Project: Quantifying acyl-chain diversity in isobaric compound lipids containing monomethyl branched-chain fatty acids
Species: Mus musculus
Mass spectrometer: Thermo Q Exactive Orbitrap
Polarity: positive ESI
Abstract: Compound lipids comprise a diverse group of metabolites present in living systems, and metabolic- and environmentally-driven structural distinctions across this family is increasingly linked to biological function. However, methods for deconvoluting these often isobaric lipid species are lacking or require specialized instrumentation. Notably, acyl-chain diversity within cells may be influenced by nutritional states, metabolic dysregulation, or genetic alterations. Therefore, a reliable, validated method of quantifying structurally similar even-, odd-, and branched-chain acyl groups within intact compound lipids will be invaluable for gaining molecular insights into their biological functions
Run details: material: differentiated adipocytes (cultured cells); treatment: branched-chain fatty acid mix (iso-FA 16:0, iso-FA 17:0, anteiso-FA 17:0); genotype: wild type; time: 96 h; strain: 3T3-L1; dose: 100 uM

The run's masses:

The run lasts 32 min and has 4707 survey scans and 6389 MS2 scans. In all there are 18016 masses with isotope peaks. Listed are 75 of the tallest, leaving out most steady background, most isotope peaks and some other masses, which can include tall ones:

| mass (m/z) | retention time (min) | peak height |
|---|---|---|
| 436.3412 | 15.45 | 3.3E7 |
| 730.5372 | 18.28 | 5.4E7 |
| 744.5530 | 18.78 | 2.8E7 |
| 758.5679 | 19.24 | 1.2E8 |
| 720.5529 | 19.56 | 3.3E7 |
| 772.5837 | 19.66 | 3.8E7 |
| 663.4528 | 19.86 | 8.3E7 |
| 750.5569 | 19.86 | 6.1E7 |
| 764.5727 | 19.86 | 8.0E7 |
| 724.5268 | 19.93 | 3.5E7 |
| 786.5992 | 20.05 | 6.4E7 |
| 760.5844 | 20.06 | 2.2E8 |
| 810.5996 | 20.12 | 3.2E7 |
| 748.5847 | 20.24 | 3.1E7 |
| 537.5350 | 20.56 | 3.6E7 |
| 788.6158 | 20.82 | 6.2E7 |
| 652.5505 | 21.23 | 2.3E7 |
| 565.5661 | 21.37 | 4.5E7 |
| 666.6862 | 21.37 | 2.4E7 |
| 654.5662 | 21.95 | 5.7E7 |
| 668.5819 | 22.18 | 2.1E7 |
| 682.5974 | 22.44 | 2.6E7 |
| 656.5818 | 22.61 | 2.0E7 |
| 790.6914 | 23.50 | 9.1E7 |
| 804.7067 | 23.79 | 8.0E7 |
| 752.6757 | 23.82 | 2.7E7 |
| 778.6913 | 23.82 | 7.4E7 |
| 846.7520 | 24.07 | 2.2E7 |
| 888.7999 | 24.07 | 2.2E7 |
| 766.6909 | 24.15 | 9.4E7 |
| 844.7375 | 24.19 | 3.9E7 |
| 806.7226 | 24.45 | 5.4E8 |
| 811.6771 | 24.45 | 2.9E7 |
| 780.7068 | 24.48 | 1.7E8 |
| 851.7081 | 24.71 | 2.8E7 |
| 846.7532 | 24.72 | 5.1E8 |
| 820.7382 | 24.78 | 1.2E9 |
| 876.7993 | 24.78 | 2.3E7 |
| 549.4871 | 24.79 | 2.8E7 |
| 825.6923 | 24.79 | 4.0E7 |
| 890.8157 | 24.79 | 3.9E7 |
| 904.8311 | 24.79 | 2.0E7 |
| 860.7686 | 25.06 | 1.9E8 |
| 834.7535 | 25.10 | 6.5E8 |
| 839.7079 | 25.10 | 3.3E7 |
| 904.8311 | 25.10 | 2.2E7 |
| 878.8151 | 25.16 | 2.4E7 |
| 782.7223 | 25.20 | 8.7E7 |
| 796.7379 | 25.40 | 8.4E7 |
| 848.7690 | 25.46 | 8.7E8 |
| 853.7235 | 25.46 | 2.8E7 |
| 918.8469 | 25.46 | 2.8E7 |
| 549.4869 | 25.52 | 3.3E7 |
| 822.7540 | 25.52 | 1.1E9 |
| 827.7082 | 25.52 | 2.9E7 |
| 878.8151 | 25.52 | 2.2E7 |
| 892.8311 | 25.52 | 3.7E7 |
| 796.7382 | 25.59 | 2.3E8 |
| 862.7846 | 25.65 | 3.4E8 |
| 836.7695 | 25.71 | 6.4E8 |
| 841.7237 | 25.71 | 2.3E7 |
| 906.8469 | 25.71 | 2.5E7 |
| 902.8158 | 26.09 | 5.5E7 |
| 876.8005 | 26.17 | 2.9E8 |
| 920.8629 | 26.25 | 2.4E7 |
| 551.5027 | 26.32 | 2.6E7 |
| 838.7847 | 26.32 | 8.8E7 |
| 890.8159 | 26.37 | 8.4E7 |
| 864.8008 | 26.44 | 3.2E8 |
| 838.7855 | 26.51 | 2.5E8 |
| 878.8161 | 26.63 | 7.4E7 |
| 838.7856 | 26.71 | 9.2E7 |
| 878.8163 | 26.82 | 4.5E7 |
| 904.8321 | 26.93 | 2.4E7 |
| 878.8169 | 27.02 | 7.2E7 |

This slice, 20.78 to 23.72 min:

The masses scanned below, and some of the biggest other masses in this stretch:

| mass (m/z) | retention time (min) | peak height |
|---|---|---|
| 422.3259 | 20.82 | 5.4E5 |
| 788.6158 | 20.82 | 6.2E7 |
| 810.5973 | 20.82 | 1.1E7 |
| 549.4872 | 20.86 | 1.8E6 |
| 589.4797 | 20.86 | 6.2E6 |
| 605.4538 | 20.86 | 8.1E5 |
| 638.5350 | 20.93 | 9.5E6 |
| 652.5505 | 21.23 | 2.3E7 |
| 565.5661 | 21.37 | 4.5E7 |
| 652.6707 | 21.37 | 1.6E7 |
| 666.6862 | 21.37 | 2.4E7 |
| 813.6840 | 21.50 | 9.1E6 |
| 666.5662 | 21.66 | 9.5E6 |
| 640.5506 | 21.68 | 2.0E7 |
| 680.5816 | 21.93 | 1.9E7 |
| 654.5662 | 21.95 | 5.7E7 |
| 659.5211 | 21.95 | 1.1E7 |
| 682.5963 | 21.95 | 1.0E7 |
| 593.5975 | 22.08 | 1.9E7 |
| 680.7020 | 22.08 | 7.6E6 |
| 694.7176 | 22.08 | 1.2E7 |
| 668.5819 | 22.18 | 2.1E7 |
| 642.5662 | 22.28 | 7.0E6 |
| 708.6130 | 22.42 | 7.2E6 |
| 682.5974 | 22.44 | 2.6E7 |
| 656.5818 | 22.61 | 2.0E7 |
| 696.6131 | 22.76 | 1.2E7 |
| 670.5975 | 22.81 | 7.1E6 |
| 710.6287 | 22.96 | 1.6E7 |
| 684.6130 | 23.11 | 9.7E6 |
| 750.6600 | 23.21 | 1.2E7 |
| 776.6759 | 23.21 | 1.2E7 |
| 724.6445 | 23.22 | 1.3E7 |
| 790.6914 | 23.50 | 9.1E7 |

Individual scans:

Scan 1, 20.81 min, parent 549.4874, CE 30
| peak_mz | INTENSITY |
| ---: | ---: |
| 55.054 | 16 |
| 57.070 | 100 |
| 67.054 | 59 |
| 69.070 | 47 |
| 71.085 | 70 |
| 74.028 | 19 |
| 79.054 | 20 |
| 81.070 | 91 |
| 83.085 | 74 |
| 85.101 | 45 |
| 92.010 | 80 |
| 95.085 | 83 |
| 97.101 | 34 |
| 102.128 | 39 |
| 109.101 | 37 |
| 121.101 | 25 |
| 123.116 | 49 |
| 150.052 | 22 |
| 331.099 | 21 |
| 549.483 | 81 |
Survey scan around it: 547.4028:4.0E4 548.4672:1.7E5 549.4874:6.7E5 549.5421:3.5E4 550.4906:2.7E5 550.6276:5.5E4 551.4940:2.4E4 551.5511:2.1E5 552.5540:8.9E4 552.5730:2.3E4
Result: Small ions: 123.116 C9H15+, 121.101 C9H13+, 109.101 C8H13+, 102.128 C6H16N+, 97.101 C7H13+, 95.085 C7H11+, 85.101 C6H13+, 83.085 C6H11+, 81.070 C6H9+, 79.054 C6H7+, 71.085 C5H11+, 69.070 C5H9+, 67.054 C5H7+, 57.070 C4H9+, 55.054 C4H7+.

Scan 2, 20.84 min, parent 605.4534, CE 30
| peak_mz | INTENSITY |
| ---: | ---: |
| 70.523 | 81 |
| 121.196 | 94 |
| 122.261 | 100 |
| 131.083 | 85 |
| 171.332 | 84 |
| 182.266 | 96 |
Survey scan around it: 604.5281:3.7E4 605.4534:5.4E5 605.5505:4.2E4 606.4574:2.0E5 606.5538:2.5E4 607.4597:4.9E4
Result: The ion is C35H66KO5+. Another ion of the same compound would help confirm this. Some main peaks are unassigned, so the spectrum may be mixed.

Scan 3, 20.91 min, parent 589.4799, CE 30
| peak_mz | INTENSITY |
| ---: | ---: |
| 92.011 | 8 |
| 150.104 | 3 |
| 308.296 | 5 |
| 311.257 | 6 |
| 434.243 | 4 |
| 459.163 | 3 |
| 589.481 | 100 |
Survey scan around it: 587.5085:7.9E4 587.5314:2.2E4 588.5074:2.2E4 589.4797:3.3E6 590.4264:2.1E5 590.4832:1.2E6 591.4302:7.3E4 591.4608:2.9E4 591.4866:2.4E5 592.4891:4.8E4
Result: The ion is C35H66NaO5+. Another ion of the same compound would help confirm this.

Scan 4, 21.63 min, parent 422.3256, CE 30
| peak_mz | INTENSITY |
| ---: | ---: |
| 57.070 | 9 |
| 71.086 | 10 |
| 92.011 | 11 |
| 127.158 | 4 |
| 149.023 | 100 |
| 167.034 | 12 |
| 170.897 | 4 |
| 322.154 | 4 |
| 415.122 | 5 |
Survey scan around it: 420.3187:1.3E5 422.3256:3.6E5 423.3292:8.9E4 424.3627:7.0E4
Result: Ion C25H44NO4+, likely [M+NH4]+ of C25H40O4; structure open. Likely class: Benzene and substituted derivatives.
Peak formulas, by exact mass: 167.034: C8H7O4+; 149.023: C8H5O3+; 71.086: C5H11+; 57.070: C4H9+

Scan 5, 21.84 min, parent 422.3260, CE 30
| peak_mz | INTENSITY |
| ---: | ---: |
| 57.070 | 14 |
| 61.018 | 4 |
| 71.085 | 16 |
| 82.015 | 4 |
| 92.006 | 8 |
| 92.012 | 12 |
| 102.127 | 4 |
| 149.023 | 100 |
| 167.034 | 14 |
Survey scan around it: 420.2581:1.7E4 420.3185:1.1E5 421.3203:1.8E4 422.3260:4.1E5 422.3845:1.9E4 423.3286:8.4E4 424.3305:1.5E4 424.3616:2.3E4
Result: Ion C25H44NO4+, likely [M+NH4]+ of C25H40O4; structure open. Likely class: Benzene and substituted derivatives.
Peak formulas, by exact mass: 167.034: C8H7O4+; 149.023: C8H5O3+; 71.085: C5H11+; 57.070: C4H9+

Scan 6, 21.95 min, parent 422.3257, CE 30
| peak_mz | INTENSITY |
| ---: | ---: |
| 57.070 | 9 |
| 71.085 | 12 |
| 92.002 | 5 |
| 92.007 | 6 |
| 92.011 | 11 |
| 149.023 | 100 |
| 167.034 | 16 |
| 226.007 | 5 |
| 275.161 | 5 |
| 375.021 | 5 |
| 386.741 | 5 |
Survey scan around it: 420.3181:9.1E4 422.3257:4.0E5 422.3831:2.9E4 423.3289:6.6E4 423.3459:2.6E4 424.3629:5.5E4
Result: Ion C25H44NO4+, likely [M+NH4]+ of C25H40O4; structure open. Likely class: Benzene and substituted derivatives.
Peak formulas, by exact mass: 167.034: C8H7O4+; 149.023: C8H5O3+; 71.085: C5H11+; 57.070: C4H9+

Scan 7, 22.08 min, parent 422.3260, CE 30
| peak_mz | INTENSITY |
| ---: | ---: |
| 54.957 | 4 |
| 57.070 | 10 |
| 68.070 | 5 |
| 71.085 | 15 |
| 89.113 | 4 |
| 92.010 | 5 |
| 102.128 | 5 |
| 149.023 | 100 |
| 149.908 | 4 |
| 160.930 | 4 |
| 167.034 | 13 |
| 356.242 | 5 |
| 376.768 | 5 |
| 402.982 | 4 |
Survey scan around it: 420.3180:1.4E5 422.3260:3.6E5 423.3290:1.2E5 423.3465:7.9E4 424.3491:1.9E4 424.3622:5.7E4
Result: Ion C25H44NO4+, likely [M+NH4]+ of C25H40O4; structure open. Likely class: Benzene and substituted derivatives.
Peak formulas, by exact mass: 167.034: C8H7O4+; 149.023: C8H5O3+; 71.085: C5H11+; 57.070: C4H9+

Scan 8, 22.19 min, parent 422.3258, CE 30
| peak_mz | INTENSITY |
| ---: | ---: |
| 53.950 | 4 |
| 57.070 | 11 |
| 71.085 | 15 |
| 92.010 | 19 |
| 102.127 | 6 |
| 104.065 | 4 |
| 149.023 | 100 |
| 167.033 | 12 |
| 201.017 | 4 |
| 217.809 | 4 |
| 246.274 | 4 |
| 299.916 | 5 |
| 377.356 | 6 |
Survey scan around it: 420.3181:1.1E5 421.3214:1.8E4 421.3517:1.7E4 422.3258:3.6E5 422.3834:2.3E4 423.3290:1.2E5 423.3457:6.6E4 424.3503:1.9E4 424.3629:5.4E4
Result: Ion C25H44NO4+, likely [M+NH4]+ of C25H40O4; structure open. Likely class: Benzene and substituted derivatives.
Peak formulas, by exact mass: 167.033: C8H7O4+; 149.023: C8H5O3+; 71.085: C5H11+; 57.070: C4H9+

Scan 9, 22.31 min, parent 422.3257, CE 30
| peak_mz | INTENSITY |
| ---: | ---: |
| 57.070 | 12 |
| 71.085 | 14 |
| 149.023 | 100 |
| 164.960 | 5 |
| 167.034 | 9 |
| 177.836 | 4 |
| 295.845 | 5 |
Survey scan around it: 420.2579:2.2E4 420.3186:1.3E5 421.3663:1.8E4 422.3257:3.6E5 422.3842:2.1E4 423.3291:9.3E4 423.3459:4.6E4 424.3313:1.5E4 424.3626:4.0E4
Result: Ion C25H44NO4+, likely [M+NH4]+ of C25H40O4; structure open. Likely class: Benzene and substituted derivatives.
Peak formulas, by exact mass: 167.034: C8H7O4+; 149.023: C8H5O3+; 71.085: C5H11+; 57.070: C4H9+

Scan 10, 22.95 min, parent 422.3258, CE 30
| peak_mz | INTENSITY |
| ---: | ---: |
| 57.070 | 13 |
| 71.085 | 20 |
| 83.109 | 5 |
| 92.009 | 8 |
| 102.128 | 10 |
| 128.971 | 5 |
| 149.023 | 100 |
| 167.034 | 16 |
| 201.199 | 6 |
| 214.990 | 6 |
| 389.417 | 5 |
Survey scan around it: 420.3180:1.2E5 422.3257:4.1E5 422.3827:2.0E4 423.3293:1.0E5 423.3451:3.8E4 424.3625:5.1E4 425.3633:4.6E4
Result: Ion C25H44NO4+, likely [M+NH4]+ of C25H40O4; structure open. Likely class: Benzene and substituted derivatives.
Peak formulas, by exact mass: 167.034: C8H7O4+; 149.023: C8H5O3+; 71.085: C5H11+; 57.070: C4H9+

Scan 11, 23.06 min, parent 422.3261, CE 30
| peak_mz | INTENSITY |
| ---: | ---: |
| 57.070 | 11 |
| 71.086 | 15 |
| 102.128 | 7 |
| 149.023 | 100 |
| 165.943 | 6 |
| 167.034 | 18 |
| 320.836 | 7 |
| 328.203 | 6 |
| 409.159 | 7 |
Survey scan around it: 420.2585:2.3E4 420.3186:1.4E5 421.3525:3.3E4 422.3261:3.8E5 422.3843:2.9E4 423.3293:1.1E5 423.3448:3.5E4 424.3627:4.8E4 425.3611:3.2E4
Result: Ion C25H44NO4+, likely [M+NH4]+ of C25H40O4; structure open. Likely class: Benzene and substituted derivatives.
Peak formulas, by exact mass: 167.034: C8H7O4+; 149.023: C8H5O3+; 71.086: C5H11+; 57.070: C4H9+

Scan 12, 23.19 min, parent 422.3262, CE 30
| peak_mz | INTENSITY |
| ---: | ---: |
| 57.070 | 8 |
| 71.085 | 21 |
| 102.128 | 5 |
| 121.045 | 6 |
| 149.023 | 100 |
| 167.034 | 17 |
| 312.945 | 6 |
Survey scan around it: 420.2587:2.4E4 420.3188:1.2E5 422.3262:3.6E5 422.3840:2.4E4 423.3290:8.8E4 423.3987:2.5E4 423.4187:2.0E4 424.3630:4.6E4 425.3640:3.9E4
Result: Ion C25H44NO4+, likely [M+NH4]+ of C25H40O4; structure open. Likely class: Benzene and substituted derivatives.
Peak formulas, by exact mass: 167.034: C8H7O4+; 149.023: C8H5O3+; 71.085: C5H11+; 57.070: C4H9+

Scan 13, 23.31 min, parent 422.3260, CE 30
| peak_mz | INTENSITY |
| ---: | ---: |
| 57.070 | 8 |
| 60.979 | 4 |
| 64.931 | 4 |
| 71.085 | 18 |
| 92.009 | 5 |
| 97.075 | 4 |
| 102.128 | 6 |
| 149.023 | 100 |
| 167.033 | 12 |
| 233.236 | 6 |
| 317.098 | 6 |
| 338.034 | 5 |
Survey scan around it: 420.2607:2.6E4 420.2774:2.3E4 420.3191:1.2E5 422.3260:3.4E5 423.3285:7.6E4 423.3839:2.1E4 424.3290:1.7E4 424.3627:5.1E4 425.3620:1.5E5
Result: Ion C25H44NO4+, likely [M+NH4]+ of C25H40O4; structure open. Likely class: Benzene and substituted derivatives.
Peak formulas, by exact mass: 167.033: C8H7O4+; 149.023: C8H5O3+; 71.085: C5H11+; 57.070: C4H9+

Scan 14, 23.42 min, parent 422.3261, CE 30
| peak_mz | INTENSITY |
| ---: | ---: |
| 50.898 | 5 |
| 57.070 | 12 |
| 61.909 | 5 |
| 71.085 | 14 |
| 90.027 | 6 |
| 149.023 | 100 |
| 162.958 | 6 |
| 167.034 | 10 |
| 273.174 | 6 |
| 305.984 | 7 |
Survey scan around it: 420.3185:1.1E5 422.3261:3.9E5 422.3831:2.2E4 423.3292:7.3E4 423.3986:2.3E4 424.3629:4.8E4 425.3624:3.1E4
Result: Ion C25H44NO4+, likely [M+NH4]+ of C25H40O4; structure open. Likely class: Benzene and substituted derivatives.
Peak formulas, by exact mass: 167.034: C8H7O4+; 149.023: C8H5O3+; 71.085: C5H11+; 57.070: C4H9+

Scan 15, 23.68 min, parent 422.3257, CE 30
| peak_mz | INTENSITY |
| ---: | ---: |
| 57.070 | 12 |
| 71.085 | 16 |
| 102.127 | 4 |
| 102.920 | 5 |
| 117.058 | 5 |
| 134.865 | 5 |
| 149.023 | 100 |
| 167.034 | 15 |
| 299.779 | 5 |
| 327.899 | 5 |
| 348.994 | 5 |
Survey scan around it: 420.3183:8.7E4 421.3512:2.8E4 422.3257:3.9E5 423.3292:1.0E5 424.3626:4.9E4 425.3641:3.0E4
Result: Ion C25H44NO4+, likely [M+NH4]+ of C25H40O4; structure open. Likely class: Benzene and substituted derivatives.
Peak formulas, by exact mass: 167.034: C8H7O4+; 149.023: C8H5O3+; 71.085: C5H11+; 57.070: C4H9+

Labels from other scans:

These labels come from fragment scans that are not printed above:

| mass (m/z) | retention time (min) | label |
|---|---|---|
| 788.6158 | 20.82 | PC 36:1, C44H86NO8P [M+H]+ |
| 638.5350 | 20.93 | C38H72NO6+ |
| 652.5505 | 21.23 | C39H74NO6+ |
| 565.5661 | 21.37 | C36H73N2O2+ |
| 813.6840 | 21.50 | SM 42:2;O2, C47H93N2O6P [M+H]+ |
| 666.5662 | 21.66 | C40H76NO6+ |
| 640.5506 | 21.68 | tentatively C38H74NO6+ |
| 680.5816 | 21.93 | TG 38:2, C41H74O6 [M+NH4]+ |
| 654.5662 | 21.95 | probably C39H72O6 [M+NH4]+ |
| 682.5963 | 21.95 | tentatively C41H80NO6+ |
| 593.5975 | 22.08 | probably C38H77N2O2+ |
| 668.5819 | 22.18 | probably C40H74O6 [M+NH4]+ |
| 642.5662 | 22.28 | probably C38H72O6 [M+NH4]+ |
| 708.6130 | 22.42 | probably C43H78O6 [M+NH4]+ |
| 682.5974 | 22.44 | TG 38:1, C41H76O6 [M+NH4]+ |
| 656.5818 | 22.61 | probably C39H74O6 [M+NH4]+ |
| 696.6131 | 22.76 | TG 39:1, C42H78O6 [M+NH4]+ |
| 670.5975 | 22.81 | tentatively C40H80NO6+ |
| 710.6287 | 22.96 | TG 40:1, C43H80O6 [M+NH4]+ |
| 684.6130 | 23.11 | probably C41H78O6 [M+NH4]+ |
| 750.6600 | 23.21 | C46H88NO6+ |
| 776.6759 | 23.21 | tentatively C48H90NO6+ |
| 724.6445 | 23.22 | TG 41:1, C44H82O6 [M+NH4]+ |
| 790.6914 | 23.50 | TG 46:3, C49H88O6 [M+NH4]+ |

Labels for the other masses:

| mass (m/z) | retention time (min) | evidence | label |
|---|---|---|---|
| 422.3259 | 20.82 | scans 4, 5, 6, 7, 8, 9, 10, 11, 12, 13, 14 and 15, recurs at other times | probably C25H40O4 [M+NH4]+ (perhaps background, or a peak's tail) |
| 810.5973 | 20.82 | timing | probably [M+Na]+ of the molecule that gives 788.6158 (PC 36:1) |
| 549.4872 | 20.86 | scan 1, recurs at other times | no label (perhaps background, or a peak's tail) |
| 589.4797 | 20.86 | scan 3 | probably C35H66NaO5+ |
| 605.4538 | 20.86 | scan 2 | probably C35H66KO5+ (the spectrum may be mixed) |
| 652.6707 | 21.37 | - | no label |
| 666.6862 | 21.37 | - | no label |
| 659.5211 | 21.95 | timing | probably [M+Na]+ of the molecule that gives 654.5662 (C39H72O6) |
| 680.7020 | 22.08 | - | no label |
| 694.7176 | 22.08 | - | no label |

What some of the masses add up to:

- At 20.82 min, 2 masses probably come from one molecule, PC 36:1 (C44H86NO8P): 788.6158 [M+H]+ and 810.5973 [M+Na]+.
- At 21.95 min, 2 masses probably come from one molecule, C39H72O6: 654.5662 [M+NH4]+ and 659.5211 [M+Na]+.